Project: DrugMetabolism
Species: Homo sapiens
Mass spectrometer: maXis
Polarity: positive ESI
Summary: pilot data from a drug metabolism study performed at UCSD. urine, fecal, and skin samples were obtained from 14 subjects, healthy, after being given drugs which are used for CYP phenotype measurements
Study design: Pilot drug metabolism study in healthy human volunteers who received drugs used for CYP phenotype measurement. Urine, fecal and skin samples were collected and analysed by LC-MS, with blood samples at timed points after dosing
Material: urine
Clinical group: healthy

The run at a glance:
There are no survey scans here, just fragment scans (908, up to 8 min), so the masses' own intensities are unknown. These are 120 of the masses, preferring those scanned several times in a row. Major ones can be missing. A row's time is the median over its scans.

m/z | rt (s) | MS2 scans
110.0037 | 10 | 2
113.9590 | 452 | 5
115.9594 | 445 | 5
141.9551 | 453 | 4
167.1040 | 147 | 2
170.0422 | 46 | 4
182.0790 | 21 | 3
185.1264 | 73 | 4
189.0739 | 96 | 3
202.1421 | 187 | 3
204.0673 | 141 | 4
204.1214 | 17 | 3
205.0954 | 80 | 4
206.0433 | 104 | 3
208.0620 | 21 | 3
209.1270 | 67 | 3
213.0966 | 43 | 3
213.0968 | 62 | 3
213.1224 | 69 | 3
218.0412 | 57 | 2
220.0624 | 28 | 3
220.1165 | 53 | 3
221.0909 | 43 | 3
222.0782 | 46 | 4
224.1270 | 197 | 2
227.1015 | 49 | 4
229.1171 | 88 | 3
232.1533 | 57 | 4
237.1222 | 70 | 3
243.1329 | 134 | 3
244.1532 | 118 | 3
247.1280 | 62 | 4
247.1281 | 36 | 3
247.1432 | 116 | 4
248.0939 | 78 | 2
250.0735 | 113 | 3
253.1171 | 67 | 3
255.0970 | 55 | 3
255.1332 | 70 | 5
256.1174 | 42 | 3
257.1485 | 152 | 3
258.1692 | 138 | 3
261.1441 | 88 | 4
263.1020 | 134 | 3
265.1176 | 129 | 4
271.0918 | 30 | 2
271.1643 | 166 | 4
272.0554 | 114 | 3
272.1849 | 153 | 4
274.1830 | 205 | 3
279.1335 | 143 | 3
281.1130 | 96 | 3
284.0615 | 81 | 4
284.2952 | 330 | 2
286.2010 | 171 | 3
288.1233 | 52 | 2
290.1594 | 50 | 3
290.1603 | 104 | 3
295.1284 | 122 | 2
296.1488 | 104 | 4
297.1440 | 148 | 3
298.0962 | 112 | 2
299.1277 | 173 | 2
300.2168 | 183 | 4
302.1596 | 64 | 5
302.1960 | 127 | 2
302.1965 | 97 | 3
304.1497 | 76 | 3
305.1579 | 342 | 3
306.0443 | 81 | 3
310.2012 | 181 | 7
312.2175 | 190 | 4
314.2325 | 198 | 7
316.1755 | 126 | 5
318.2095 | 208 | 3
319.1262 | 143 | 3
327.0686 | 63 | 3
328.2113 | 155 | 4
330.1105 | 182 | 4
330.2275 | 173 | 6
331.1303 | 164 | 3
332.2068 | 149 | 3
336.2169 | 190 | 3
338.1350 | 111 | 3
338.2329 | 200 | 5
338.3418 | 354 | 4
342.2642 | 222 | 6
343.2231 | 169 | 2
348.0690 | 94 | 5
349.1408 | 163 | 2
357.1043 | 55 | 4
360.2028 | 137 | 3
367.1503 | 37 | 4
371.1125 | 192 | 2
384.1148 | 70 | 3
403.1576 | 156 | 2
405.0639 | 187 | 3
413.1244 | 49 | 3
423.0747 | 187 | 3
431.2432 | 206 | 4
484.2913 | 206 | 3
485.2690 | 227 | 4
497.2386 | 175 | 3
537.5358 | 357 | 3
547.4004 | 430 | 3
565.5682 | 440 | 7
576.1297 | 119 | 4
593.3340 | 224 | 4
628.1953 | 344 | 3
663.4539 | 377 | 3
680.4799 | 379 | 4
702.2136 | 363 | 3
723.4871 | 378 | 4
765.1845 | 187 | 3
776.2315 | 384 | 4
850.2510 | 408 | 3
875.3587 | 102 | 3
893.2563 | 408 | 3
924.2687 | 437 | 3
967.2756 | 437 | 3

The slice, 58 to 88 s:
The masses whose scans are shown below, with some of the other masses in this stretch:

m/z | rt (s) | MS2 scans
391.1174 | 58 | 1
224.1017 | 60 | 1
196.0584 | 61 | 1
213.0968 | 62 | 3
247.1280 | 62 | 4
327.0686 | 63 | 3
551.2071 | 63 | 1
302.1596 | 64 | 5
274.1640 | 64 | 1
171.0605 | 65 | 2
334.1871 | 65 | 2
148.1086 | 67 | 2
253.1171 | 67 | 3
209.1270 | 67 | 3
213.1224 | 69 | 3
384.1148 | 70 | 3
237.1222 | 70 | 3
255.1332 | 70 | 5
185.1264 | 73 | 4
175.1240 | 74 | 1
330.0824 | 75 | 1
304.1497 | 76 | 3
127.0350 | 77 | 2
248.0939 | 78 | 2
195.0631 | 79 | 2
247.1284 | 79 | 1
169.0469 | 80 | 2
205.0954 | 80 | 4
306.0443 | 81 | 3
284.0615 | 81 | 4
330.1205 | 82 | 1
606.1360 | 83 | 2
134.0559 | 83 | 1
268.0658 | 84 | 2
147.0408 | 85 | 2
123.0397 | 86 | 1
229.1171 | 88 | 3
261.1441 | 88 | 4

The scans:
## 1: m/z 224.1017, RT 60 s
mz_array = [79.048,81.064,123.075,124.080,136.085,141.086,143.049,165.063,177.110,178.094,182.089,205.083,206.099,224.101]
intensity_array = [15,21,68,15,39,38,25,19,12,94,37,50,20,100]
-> Precursor loses C2H2O to 182.089, CH2O2 to 178.094.

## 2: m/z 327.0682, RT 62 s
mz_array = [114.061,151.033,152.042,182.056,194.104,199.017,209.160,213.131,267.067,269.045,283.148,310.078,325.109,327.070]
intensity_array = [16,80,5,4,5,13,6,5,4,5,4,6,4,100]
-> Composition C12H16NaO9+; not identified further. This scan alone may not settle the call. Some main peaks are unassigned, so the spectrum may be mixed.

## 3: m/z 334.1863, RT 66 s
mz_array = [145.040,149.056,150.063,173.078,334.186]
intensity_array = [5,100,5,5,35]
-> Ion formula probably C15H28NO7+. The call may need more than this one scan. Some main peaks are unassigned, so the spectrum may be mixed.

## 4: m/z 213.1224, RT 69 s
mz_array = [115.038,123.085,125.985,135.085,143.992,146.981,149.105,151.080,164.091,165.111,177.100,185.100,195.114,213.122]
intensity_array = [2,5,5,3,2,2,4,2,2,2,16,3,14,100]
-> Precursor loses 2 H2O to 177.100, CH2O2 + H2O to 149.105. C10H17N2O3+; most likely C10H16N2O3 as [M+H]+. No structure assigned. Class: Diazines. This scan alone may not settle the call.
Structure candidates for C10H16N2O3 [M+H]+, most likely first:
  Cc1cnc(C)c(CC(O)C(O)CO)n1 (in silico), p=0.07
  4-(5,6-dimethylpyrazin-2-yl)butane-1,2,3-triol, Cc1ncc(CC(O)C(O)CO)nc1C, p=0.06
  Cc1cnc(CC(O)C(O)CO)c(C)n1 (in silico), p=0.04
  other, p=0.83

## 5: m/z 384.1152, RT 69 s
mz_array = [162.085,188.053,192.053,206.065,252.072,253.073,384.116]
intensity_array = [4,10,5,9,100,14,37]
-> [M+H]+ of C14H17N5O8. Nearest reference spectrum S-N6-succinyladenosine, O=C(O)CC(Nc1ncnc2c1ncn2C1OC(CO)C(O)C1O)C(=O)O; the fit is partial, so an isomer is as likely. (Nucleosides, nucleotides, and analogues > Purine nucleosides)

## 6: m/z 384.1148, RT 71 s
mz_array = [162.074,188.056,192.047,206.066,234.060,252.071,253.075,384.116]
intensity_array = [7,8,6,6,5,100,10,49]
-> [M+H]+, C14H17N5O8, n1cn(C2OC(CO)C(O)C2O)c2ncnc(NC(CC(=O)O)C(=O)O)c12, S-N6-succinyladenosine [level 2]. Compound class: Purine nucleosides.

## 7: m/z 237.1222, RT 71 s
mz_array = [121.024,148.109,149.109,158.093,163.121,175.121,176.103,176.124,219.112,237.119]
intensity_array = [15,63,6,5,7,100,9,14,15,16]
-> Composition C12H17N2O3+; not identified further.

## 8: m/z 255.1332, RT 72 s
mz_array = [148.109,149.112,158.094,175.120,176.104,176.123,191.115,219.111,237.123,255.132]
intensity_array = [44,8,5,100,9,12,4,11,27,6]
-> Precursor loses H2O to 237.123, 2 H2O to 219.111. Fragment formulas: 237.123 C12H17N2O3+, 175.120 C11H15N2+. [M+H]+ of C12H18N2O4; best candidate, uncertain: pyrraline, NC(CCCCn1c(C=O)ccc1CO)C(=O)O. Class: Carboxylic acids and derivatives.
Structure candidates for C12H18N2O4 [M+H]+, most likely first:
  pyrraline, NC(CCCCn1c(C=O)ccc1CO)C(=O)O, p=0.66
  NCCCCC(C(=O)O)n1c(C=O)ccc1CO (in silico), p=0.03
  other, p=0.31

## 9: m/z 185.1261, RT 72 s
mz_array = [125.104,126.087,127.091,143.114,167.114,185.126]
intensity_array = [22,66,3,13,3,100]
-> Precursor loses C2H2O to 143.114, C2H4O2 to 125.104. Ion formula probably C9H17N2O2+. This scan alone may not settle the call. Some main peaks are unassigned, so the spectrum may be mixed.

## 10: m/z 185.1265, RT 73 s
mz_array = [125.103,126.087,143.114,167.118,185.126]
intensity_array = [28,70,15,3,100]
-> Ion formula probably C9H17N2O2+. This scan alone may not settle the call. Some main peaks are unassigned, so the spectrum may be mixed.

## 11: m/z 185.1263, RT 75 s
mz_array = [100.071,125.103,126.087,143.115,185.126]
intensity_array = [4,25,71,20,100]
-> Precursor loses C2H2O to 143.115. Ion formula probably C9H17N2O2+. This scan alone may not settle the call. Some main peaks are unassigned, so the spectrum may be mixed.

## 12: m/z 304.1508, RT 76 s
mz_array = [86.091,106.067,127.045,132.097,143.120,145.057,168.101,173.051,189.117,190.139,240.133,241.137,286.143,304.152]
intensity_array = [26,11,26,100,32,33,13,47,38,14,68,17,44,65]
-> Precursor loses CH2O2 + H2O to 240.133. Composition C12H22N3O6+; not identified further. This scan alone may not settle the call.

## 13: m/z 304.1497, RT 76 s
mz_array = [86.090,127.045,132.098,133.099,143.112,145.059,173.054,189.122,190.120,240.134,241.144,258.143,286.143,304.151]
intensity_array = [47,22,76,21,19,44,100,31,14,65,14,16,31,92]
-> Peaks explained: 258.143 C11H20N3O4+, 240.134 C11H18N3O3+, 189.122 C8H17N2O3+, 173.054 C6H9N2O4+, 145.059 C5H9N2O3+. C12H22N3O6+; most likely C12H21N3O6 as [M+H]+. No structure assigned. Class: Polypeptides.
Structure candidates for C12H21N3O6 [M+H]+, most likely first:
  Asp-Gly-Leu, CC(C)CC(NC(=O)CNC(=O)C(N)CC(=O)O)C(=O)O, p=0.06
  Asp-Gly-Ile, CCC(C)C(NC(=O)CNC(=O)C(N)CC(=O)O)C(=O)O, p=0.06
  other, p=0.88

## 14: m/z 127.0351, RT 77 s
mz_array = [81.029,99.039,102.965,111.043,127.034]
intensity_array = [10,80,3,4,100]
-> Precursor loses CO to 99.039, CH2O2 to 81.029.

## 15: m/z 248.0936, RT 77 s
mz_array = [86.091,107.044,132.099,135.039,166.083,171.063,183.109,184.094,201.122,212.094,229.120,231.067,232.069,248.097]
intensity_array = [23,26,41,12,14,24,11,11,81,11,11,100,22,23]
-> Precursor loses NH3 to 231.067. Ion formula probably C10H18NO4S+. This scan alone may not settle the call. Some main peaks are unassigned, so the spectrum may be mixed.

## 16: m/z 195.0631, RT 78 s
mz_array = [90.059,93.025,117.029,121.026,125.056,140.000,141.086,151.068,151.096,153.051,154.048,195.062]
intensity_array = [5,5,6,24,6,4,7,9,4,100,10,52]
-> Precursor loses C2H2O to 153.051. Ion formula probably C10H11O4+. This scan alone may not settle the call.

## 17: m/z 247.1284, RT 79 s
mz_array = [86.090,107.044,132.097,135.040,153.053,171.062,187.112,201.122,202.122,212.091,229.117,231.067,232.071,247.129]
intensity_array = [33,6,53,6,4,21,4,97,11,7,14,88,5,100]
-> Precursor loses H2O to 229.117, CH2O2 to 201.122. Ion formula probably C10H19N2O5+. This scan alone may not settle the call.

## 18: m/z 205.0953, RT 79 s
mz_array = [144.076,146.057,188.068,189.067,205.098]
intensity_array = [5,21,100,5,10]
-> C11H12N2O2, seen as [M+H]+. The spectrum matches Tryptophan, NC(Cc1c[nH]c2ccccc12)C(=O)O (MSI level 2). Alternative with the same formula: O=C(O)CNCc1c[nH]c2ccccc12. Class: Organoheterocyclic compounds > Indoles and derivatives.

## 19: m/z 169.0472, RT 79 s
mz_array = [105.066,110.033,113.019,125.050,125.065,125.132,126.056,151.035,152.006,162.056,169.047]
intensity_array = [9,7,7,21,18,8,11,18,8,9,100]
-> Precursor loses H2O to 151.035. Ion formula probably C6H10NaO4+. This scan alone may not settle the call.

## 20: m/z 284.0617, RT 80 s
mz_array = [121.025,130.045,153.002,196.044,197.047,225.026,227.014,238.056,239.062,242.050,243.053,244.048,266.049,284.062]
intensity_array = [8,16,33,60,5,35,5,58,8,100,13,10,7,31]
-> C9H18NO5S2+; most likely C9H17NO5S2 as [M+H]+. No structure assigned. Class: Carboxylic acids and derivatives.
Structure candidates for C9H17NO5S2 [M+H]+, most likely first:
  2-acetamido-3-(2-ethylsulfonylethylsulfanyl)propanoic acid, CCS(=O)(=O)CCSCC(NC(C)=O)C(=O)O, p=0.51
  CC(=O)NC(CSCCCS(C)(=O)=O)C(=O)O (in silico), p=0.03
  other, p=0.46

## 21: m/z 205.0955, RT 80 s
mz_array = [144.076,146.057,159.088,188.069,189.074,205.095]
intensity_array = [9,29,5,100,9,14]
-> [M+H]+, C11H12N2O2, NC(Cc1c[nH]c2ccccc12)C(=O)O, Tryptophan [level 2] Could also be O=C(O)CNCc1c[nH]c2ccccc12. Compound class: Organoheterocyclic compounds > Indoles and derivatives.

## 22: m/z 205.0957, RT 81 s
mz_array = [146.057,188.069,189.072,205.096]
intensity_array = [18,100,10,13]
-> Precursor loses NH3 to 188.069. [M+H]+ of C11H12N2O2; best candidate, uncertain: Tryptophan, NC(Cc1c[nH]c2ccccc12)C(=O)O. This scan alone may not settle the call.
Structure candidates for C11H12N2O2 [M+H]+, most likely first:
  Tryptophan, NC(Cc1c[nH]c2ccccc12)C(=O)O, p=0.69
  other, p=0.31

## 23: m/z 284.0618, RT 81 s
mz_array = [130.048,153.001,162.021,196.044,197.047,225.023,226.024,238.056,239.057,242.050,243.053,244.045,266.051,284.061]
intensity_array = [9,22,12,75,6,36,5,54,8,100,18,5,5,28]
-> Precursor loses C2H2O to 242.050, CH2O2 to 238.056. [M+H]+ of C9H17NO5S2; best candidate, uncertain: 2-acetamido-3-(2-ethylsulfonylethylsulfanyl)propanoic acid, CCS(=O)(=O)CCSCC(NC(C)=O)C(=O)O. Class: Carboxylic acids and derivatives.
Structure candidates for C9H17NO5S2 [M+H]+, most likely first:
  2-acetamido-3-(2-ethylsulfonylethylsulfanyl)propanoic acid, CCS(=O)(=O)CCSCC(NC(C)=O)C(=O)O, p=0.51
  CC(=O)NC(CSCCCS(C)(=O)=O)C(=O)O (in silico), p=0.03
  other, p=0.46

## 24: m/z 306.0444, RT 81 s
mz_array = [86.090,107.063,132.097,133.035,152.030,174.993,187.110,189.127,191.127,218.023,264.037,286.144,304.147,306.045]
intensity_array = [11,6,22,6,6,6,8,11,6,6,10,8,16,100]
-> Elutes with scan 23, and the two masses fit one molecule, C9H17NO5S2, as [M+H]+ there and [M+Na]+ here. That would make the ion C9H17NNaO5S2+.

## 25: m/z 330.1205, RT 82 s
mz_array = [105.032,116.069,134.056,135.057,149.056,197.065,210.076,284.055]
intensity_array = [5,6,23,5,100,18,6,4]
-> Ion formula probably C15H16N5O4+.
Structure candidates for C15H15N5O4 [M+H]+, most likely first:
  Nc1nc2c(ncn2COCCOC(=O)c2ccccc2)c(=O)[nH]1, p=0.43
  other, p=0.57

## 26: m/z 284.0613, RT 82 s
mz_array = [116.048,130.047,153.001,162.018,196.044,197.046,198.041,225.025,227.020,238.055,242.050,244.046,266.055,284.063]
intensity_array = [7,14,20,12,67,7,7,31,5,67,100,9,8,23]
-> Precursor loses C2H2O to 242.050, CH2O2 to 238.055. [M+H]+ of C9H17NO5S2; best candidate, uncertain: 2-acetamido-3-(2-ethylsulfonylethylsulfanyl)propanoic acid, CCS(=O)(=O)CCSCC(NC(C)=O)C(=O)O. Class: Carboxylic acids and derivatives.
Structure candidates for C9H17NO5S2 [M+H]+, most likely first:
  2-acetamido-3-(2-ethylsulfonylethylsulfanyl)propanoic acid, CCS(=O)(=O)CCSCC(NC(C)=O)C(=O)O, p=0.51
  CC(=O)NC(CSCCCS(C)(=O)=O)C(=O)O (in silico), p=0.03
  other, p=0.46

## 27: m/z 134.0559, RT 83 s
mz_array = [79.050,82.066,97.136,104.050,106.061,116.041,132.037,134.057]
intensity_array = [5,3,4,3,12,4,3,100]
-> Precursor loses CO to 106.061.

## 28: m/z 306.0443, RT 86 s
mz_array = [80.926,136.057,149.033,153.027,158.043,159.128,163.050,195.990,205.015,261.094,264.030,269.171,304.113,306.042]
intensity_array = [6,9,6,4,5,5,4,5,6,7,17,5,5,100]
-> Appears at about the same time as scan 23, and the two masses fit one molecule, C9H17NO5S2, as [M+H]+ there and [M+Na]+ here. That would make the ion C9H17NNaO5S2+.

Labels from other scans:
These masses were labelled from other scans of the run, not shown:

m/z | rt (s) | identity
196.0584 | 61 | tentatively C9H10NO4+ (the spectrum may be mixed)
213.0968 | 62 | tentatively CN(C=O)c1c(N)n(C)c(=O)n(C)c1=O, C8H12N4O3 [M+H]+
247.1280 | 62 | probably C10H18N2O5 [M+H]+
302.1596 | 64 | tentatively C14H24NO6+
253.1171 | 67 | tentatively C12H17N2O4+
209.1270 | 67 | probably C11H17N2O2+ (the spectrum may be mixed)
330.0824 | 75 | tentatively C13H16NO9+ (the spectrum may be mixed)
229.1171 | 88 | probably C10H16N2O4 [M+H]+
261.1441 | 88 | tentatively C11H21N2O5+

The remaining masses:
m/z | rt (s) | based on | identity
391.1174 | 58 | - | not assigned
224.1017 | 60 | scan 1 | not assigned
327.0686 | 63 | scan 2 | probably C12H16NaO9+ (the spectrum may be mixed)
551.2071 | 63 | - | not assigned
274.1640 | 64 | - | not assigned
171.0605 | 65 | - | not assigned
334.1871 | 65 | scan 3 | tentatively C15H28NO7+ (the spectrum may be mixed)
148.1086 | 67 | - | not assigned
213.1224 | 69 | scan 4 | probably C10H16N2O3 [M+H]+
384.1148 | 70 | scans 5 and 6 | putatively S-N6-succinyladenosine, C14H17N5O8 [M+H]+
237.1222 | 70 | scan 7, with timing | probably [M+H-H2O]+ of the molecule that gives 255.1332 (tentatively pyrraline)
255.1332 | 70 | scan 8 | tentatively pyrraline, C12H18N2O4 [M+H]+
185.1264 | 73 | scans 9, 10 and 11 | tentatively C9H17N2O2+ (the spectrum may be mixed)
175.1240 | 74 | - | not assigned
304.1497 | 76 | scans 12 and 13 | probably C12H21N3O6 [M+H]+
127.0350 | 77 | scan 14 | not assigned
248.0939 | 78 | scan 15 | tentatively C10H18NO4S+ (the spectrum may be mixed)
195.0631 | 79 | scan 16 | tentatively C10H11O4+
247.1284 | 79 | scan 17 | tentatively C10H19N2O5+
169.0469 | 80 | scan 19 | tentatively C6H10NaO4+
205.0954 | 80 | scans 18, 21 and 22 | putatively Tryptophan or an isomer, C11H12N2O2 [M+H]+
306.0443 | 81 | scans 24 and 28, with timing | probably [M+Na]+ of the molecule that gives 284.0615 (C9H17NO5S2)
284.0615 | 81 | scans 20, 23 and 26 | tentatively 2-acetamido-3-(2-ethylsulfonylethylsulfanyl)propanoic acid, C9H17NO5S2 [M+H]+
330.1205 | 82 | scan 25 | tentatively C15H16N5O4+
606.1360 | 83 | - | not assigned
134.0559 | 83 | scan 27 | not assigned
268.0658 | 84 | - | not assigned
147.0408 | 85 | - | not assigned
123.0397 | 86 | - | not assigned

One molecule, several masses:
- At 70 s, 2 masses probably come from one molecule, tentatively pyrraline (C12H18N2O4): 255.1332 [M+H]+ and 237.1222 [M+H-H2O]+.
- At 81 s, 2 masses probably come from one molecule, tentatively 2-acetamido-3-(2-ethylsulfonylethylsulfanyl)propanoic acid (C9H17NO5S2): 284.0615 [M+H]+ and 306.0443 [M+Na]+.